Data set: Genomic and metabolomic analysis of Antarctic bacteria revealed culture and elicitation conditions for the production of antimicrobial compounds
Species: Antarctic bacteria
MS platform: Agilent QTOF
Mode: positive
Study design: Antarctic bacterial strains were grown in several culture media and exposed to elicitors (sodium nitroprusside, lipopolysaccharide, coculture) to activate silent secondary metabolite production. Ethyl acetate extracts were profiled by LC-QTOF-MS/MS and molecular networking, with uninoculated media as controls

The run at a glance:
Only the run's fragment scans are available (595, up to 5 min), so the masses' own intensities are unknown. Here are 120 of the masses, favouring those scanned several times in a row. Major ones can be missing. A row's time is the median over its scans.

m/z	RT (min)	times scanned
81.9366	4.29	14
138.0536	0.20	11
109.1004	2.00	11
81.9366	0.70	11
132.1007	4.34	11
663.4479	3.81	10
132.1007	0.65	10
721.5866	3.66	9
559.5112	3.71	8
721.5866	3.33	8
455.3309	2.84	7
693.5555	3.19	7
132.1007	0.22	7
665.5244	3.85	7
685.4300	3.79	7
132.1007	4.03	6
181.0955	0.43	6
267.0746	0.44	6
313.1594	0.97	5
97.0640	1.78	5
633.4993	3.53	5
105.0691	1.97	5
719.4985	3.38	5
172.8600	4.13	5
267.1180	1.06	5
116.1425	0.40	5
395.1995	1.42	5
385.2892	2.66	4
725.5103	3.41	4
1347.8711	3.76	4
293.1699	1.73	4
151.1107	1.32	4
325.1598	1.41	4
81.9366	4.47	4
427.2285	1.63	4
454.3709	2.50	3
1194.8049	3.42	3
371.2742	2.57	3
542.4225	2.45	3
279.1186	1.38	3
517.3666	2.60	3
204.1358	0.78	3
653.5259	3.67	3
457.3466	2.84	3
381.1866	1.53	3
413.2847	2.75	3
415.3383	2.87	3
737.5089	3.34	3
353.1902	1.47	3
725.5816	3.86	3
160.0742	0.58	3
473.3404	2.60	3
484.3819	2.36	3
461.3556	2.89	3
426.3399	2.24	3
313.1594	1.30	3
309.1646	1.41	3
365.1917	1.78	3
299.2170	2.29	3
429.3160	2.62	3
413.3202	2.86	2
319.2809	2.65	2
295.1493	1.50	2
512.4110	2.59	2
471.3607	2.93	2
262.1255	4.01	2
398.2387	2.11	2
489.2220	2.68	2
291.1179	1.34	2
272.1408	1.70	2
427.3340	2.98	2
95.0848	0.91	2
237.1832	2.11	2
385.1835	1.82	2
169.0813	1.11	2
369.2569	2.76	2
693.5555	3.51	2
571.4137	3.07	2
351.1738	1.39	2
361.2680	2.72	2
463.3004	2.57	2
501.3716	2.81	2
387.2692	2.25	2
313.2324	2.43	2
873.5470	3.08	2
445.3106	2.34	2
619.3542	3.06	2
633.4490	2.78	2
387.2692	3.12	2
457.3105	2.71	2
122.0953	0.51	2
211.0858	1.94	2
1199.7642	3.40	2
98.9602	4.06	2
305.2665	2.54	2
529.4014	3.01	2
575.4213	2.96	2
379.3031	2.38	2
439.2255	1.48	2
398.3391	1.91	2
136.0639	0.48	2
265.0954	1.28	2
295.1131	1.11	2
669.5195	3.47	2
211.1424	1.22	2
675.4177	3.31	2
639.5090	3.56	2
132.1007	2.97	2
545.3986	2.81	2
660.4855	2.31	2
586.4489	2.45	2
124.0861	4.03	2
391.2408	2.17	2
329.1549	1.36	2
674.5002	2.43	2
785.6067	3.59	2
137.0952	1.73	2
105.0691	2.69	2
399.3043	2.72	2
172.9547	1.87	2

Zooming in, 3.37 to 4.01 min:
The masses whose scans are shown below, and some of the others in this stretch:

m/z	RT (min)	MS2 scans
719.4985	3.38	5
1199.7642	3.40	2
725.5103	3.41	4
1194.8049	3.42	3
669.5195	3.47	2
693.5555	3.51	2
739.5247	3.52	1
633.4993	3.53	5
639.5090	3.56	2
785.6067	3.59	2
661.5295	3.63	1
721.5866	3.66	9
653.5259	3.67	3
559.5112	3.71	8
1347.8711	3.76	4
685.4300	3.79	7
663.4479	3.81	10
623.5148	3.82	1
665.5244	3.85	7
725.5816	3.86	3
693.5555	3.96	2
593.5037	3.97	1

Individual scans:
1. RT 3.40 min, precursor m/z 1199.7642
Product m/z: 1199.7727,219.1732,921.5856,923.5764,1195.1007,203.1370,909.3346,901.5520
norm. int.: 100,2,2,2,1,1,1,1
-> [M+Na]+ of C73H108O12; best candidate, uncertain: Antioxidant 1010, CC(C)(C)c1cc(CCC(=O)OCC(COC(=O)CCc2cc(C(C)(C)C)c(O)c(C(C)(C)C)c2)(COC(=O)CCc2cc(C(C)(C)C)c(O)c(C(C)(C)C)c2)COC(=O)CCc2cc(C(C)(C)C)c(O)c(C(C)(C)C)c2)cc(C(C)(C)C)c1O. Likely class: Carboxylic acids and derivatives.
Candidates for C73H108O12 [M+Na]+, with the chance of each:
- Antioxidant 1010, CC(C)(C)c1cc(CCC(=O)OCC(COC(=O)CCc2cc(C(C)(C)C)c(O)c(C(C)(C)C)c2)(COC(=O)CCc2cc(C(C)(C)C)c(O)c(C(C)(C)C)c2)COC(=O)CCc2cc(C(C)(C)C)c(O)c(C(C)(C)C)c2)cc(C(C)(C)C)c1O, p=0.64
- none of these, p=0.36

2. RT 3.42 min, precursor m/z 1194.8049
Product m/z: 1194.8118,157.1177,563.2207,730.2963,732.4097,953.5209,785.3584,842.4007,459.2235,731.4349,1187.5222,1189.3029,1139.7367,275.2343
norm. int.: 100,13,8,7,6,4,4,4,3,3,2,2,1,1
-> Comes out with scan 1, and together they fit one molecule, C73H108O12, as [M+Na]+ there and [M+NH4]+ here. The ion is then C73H112NO12+.

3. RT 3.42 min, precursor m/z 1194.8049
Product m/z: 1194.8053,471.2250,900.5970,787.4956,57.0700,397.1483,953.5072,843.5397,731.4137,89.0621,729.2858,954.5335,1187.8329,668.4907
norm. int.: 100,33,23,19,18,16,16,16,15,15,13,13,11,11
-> Appears at about the same time as scan 1, and together they fit one molecule, C73H108O12, as [M+Na]+ there and [M+NH4]+ here. So this ion is probably C73H112NO12+.
Assigned peaks:
- 1194.8053 = C73H112NO12+ (precursor)
- 954.5335 = C56H76NO12+
- 900.5970 = C55H82NO9+
- 843.5397 = C52H75O9+
- 731.4137 = C44H59O9+
- 729.2858 = C41H45O12+
- 397.1483 = C19H25O9+
- 57.0700 = C4H9+

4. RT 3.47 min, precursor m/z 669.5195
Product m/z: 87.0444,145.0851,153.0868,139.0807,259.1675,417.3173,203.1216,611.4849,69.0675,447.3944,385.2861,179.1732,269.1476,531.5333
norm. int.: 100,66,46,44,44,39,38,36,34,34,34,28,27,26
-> Small ions: 87.0444 C4H7O2+. No formula scored well. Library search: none.

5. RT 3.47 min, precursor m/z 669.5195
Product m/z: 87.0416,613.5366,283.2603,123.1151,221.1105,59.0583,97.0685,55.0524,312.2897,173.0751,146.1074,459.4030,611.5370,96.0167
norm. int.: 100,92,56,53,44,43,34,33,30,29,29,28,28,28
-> No formula scored well. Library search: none.

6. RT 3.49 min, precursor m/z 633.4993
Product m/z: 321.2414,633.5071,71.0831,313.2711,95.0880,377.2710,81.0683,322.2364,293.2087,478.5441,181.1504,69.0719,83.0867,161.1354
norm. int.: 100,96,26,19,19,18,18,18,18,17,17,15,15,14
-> Small ions: 83.0867 C6H11+. No formula scored well. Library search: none.

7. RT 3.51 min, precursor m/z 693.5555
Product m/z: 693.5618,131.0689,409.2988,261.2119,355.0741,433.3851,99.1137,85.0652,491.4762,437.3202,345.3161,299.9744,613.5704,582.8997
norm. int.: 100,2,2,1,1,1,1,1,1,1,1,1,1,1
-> Ion C40H78NaO7+, likely [M+Na]+ of C40H78O7; structure open. A better scan would help confirm this.
Assigned peaks:
- 693.5618 = C40H78NaO7+ (precursor)
- 613.5704 = C38H77O5+
- 437.3202 = C24H46NaO5+
- 433.3851 = C25H53O5+
- 345.3161 = C24H41O+
- 131.0689 = C6H11O3+
- 85.0652 = C5H9O+

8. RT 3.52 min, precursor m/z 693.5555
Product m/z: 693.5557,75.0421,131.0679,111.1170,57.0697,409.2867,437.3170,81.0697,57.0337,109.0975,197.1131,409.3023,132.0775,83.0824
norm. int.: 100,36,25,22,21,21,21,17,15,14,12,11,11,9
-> Best ion formula, uncertain: C40H78NaO7+. A better scan would help confirm this.

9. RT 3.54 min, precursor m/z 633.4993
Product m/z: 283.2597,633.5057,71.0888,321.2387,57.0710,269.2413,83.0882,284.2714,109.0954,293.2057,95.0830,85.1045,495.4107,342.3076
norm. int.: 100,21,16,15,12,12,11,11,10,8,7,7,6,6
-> Small ions: 57.0710 C4H9+. No formula scored well. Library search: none.

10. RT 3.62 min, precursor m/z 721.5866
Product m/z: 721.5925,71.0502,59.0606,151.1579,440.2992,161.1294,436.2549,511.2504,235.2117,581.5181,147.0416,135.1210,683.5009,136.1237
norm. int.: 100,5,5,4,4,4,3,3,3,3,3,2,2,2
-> Small ions: 71.0502 C4H7O+, 59.0606 C2H7N2+. No formula scored well. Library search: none.

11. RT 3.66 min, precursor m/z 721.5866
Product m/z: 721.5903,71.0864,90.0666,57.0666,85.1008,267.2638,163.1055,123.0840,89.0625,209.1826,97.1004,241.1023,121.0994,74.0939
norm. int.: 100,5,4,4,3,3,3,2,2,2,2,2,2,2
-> Small ions: 97.1004 C7H13+, 85.1008 C6H13+, 71.0864 C5H11+. No formula scored well. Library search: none.

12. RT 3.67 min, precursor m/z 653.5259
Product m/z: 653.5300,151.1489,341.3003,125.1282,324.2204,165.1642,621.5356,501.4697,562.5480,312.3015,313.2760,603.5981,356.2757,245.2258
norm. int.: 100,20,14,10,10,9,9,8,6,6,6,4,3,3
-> Small ions: 165.1642 C12H21+, 151.1489 C11H19+. No formula scored well. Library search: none.

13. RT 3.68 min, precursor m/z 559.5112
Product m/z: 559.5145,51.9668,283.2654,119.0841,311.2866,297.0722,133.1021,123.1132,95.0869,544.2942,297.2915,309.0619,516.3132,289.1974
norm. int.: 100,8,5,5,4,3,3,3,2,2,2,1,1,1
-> Best ion formula, uncertain: C34H68N2NaO2+. This ion alone may not settle the call.

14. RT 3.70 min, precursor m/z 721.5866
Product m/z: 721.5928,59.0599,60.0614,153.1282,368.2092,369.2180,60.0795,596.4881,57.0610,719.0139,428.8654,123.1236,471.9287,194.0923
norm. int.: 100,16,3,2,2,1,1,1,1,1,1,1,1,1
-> Small ions: 153.1282 C10H17O+, 60.0795 C3H10N+, 59.0599 C2H7N2+. No formula scored well. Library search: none.

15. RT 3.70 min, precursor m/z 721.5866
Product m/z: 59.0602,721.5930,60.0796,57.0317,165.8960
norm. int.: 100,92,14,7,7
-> Small ions: 60.0796 C3H10N+, 59.0602 C2H7N2+, 57.0317 C3H5O+. Formula candidates: C39H82N2O7P+, score 0.10. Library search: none.

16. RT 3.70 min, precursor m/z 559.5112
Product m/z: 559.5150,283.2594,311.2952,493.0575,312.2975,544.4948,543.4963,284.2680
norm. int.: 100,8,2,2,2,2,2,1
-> [M+Na]+ of C34H68N2O2; a weak lead is N-[2-(hexadecanoylamino)ethyl]hexadecanamide, CCCCCCCCCCCCCCCC(=O)NCCNC(=O)CCCCCCCCCCCCCCC or something close to it. Likely class: Fatty Acyls. This ion alone may not settle the call.
Assigned peaks:
- 559.5150 = C34H68N2NaO2+ (precursor)
- 311.2952 = C20H39O2+
- 283.2594 = C18H35O2+

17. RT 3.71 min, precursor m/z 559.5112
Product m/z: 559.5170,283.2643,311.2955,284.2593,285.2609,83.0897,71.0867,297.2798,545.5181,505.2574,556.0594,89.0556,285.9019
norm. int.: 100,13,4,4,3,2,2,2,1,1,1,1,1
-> Best ion formula, uncertain: C34H68N2NaO2+. This ion alone may not settle the call.
Assigned peaks:
- 559.5170 = C34H68N2NaO2+ (precursor)
- 311.2955 = C20H39O2+
- 297.2798 = C19H37O2+
- 284.2593 = C17H34NO2+
- 283.2643 = C18H35O2+
- 71.0867 = C5H11+

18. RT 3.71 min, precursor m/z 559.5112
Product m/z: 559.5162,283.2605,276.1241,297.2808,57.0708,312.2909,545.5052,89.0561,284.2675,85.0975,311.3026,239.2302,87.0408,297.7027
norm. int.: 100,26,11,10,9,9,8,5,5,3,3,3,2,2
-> Best ion formula, uncertain: C34H68N2NaO2+. This ion alone may not settle the call.
Assigned peaks:
- 559.5162 = C34H68N2NaO2+ (precursor)
- 545.5052 = C33H66N2NaO2+
- 312.2909 = C19H38NO2+
- 311.3026 = C19H39N2O+
- 297.2808 = C19H37O2+
- 283.2605 = C18H35O2+
- 57.0708 = C4H9+

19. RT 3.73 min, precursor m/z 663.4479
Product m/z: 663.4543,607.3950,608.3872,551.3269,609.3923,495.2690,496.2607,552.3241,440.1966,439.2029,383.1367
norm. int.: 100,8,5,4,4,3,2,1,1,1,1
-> [M+H]+ of C42H63O4P, probably Tris(2,4-di-tert-butylphenyl)phosphate, CC(C)(C)c1ccc(OP(=O)(Oc2ccc(C(C)(C)C)cc2C(C)(C)C)Oc2ccc(C(C)(C)C)cc2C(C)(C)C)c(C(C)(C)C)c1. Likely class: Organic phosphoric acids and derivatives.
Assigned peaks:
- 663.4543 = C42H64O4P+ (precursor)
- 607.3950 = C38H56O4P+
- 551.3269 = C34H48O4P+
- 495.2690 = C30H40O4P+
- 439.2029 = C26H32O4P+
- 383.1367 = C22H24O4P+
Candidates for C42H63O4P [M+H]+, with the chance of each:
- Tris(2,4-di-tert-butylphenyl)phosphate, CC(C)(C)c1ccc(OP(=O)(Oc2ccc(C(C)(C)C)cc2C(C)(C)C)Oc2ccc(C(C)(C)C)cc2C(C)(C)C)c(C(C)(C)C)c1, p=0.88
- none of these, p=0.12

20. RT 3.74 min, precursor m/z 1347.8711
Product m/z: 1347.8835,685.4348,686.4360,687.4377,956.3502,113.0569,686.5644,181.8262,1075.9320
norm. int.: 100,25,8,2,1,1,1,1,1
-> Comes out with scan 19, and together they fit one molecule, C42H63O4P, as [M+H]+ there and [2M+Na]+ here. That would make the ion C84H126NaO8P2+.

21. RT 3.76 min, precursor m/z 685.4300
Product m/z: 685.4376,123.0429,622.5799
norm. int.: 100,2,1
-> Comes out with scan 19, and together they fit one molecule, C42H63O4P, as [M+H]+ there and [M+Na]+ here. The ion is then C42H63NaO4P+.

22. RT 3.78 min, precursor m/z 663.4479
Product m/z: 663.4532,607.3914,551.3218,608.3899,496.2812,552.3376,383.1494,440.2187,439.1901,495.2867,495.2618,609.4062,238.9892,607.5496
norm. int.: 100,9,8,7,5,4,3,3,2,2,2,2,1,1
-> Ion C42H64O4P+, likely [M+H]+ of C42H63O4P; structure open.
Assigned peaks:
- 663.4532 = C42H64O4P+ (precursor)
- 609.4062 = C38H58O4P+
- 607.3914 = C38H56O4P+
- 551.3218 = C34H48O4P+
- 495.2618 = C30H40O4P+
Candidates for C42H63O4P [M+H]+, with the chance of each:
- Tris(2,4-di-tert-butylphenyl)phosphate, CC(C)(C)c1ccc(OP(=O)(Oc2ccc(C(C)(C)C)cc2C(C)(C)C)Oc2ccc(C(C)(C)C)cc2C(C)(C)C)c(C(C)(C)C)c1, p=0.31
- none of these, p=0.69

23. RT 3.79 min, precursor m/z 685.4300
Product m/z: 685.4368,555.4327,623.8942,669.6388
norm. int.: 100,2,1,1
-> Comes out with scan 19, and the two masses fit one molecule, C42H63O4P, as [M+H]+ there and [M+Na]+ here. [M+Na]+ of C42H63O4P, probably Tris(2,4-di-tert-butylphenyl)phosphate, CC(C)(C)c1ccc(OP(=O)(Oc2ccc(C(C)(C)C)cc2C(C)(C)C)Oc2ccc(C(C)(C)C)cc2C(C)(C)C)c(C(C)(C)C)c1. Likely class: Organic phosphoric acids and derivatives. This ion alone may not settle the call.

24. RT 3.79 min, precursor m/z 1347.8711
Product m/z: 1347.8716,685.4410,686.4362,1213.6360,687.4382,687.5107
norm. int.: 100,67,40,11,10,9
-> Comes out with scan 19, and together they fit one molecule, C42H63O4P, as [M+H]+ there and [2M+Na]+ here. So this ion is probably C84H126NaO8P2+.

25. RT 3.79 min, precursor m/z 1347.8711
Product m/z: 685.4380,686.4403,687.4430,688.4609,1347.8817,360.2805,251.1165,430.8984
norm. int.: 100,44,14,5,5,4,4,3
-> Appears at about the same time as scan 19, and together they fit one molecule, C42H63O4P, as [M+H]+ there and [2M+Na]+ here. The ion is then C84H126NaO8P2+.

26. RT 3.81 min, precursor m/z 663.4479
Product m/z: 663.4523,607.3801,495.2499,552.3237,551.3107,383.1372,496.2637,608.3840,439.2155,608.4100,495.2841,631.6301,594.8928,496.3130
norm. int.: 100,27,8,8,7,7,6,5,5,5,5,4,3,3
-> The ion is C42H64O4P+. A better scan would help confirm this.

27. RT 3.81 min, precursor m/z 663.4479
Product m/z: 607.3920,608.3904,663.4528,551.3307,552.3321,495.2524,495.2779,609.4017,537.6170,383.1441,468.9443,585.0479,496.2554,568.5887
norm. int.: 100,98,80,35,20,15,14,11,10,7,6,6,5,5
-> Ion C42H64O4P+, likely [M+H]+ of C42H63O4P; structure open. A better scan would help confirm this.
Assigned peaks:
- 663.4528 = C42H64O4P+ (precursor)
- 609.4017 = C38H58O4P+
- 607.3920 = C38H56O4P+
- 551.3307 = C34H48O4P+
Candidates for C42H63O4P [M+H]+, with the chance of each:
- Tris(2,4-di-tert-butylphenyl)phosphate, CC(C)(C)c1ccc(OP(=O)(Oc2ccc(C(C)(C)C)cc2C(C)(C)C)Oc2ccc(C(C)(C)C)cc2C(C)(C)C)c(C(C)(C)C)c1, p=0.21
- tris[3,5-di(butan-2-yl)phenyl] phosphate, CCC(C)c1cc(OP(=O)(Oc2cc(C(C)CC)cc(C(C)CC)c2)Oc2cc(C(C)CC)cc(C(C)CC)c2)cc(C(C)CC)c1, p=0.04
- CC(C)(C)c1cc(OP(=O)(Oc2ccc(C(C)(C)C)cc2C(C)(C)C)Oc2ccc(C(C)(C)C)cc2C(C)(C)C)cc(C(C)(C)C)c1, p=0.03
- tris(2,5-ditert-butylphenyl) phosphate, CC(C)(C)c1ccc(C(C)(C)C)c(OP(=O)(Oc2cc(C(C)(C)C)ccc2C(C)(C)C)Oc2cc(C(C)(C)C)ccc2C(C)(C)C)c1, p=0.03
- none of these, p=0.69

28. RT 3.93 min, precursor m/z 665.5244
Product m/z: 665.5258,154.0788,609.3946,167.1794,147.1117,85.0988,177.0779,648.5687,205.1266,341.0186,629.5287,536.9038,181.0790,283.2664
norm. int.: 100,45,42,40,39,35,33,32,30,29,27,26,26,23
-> Small ions: 167.1794 C12H23+. No formula scored well. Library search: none.

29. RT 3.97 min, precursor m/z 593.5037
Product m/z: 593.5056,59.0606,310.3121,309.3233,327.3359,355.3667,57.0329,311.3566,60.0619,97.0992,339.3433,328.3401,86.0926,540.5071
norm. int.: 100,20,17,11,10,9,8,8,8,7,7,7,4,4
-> Small ions: 97.0992 C7H13+, 59.0606 C2H7N2+, 57.0329 C3H5O+. No formula scored well. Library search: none.

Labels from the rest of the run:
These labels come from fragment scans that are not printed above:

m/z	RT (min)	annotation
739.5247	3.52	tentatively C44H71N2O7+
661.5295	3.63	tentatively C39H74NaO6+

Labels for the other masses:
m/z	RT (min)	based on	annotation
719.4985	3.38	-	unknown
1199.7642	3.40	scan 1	tentatively Antioxidant 1010, C73H108O12 [M+Na]+, usually a lab contaminant
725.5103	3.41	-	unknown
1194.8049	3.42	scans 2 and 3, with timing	probably [M+NH4]+ of the molecule that gives 1199.7642 (tentatively Antioxidant 1010), usually a lab contaminant
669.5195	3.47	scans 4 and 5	unknown
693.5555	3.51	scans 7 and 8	probably C40H78O7 [M+Na]+
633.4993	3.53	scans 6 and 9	unknown
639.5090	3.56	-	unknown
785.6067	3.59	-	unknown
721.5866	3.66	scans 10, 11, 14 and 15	unknown
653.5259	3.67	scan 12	unknown
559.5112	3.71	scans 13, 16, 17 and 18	tentatively N-[2-(hexadecanoylamino)ethyl]hexadecanamide or an isomer, C34H68N2O2 [M+Na]+, usually a lab contaminant
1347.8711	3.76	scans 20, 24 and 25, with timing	probably [2M+Na]+ of the molecule that gives 663.4479 (likely Tris(2,4-di-tert-butylphenyl)phosphate), usually a lab contaminant
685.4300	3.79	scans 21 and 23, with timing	probably [M+Na]+ of the molecule that gives 663.4479 (likely Tris(2,4-di-tert-butylphenyl)phosphate), usually a lab contaminant
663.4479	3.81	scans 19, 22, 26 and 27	likely Tris(2,4-di-tert-butylphenyl)phosphate, C42H63O4P [M+H]+, usually a lab contaminant
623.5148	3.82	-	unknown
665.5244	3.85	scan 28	unknown
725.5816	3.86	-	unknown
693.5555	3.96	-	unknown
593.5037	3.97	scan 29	unknown

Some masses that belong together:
- At 3.40 min, 2 masses probably come from one molecule, tentatively Antioxidant 1010 (C73H108O12), usually a lab contaminant: 1199.7642 [M+Na]+ and 1194.8049 [M+NH4]+.
- At 3.81 min, 3 masses probably come from one molecule, likely Tris(2,4-di-tert-butylphenyl)phosphate (C42H63O4P), usually a lab contaminant: 663.4479 [M+H]+, 685.4300 [M+Na]+ and 1347.8711 [2M+Na]+.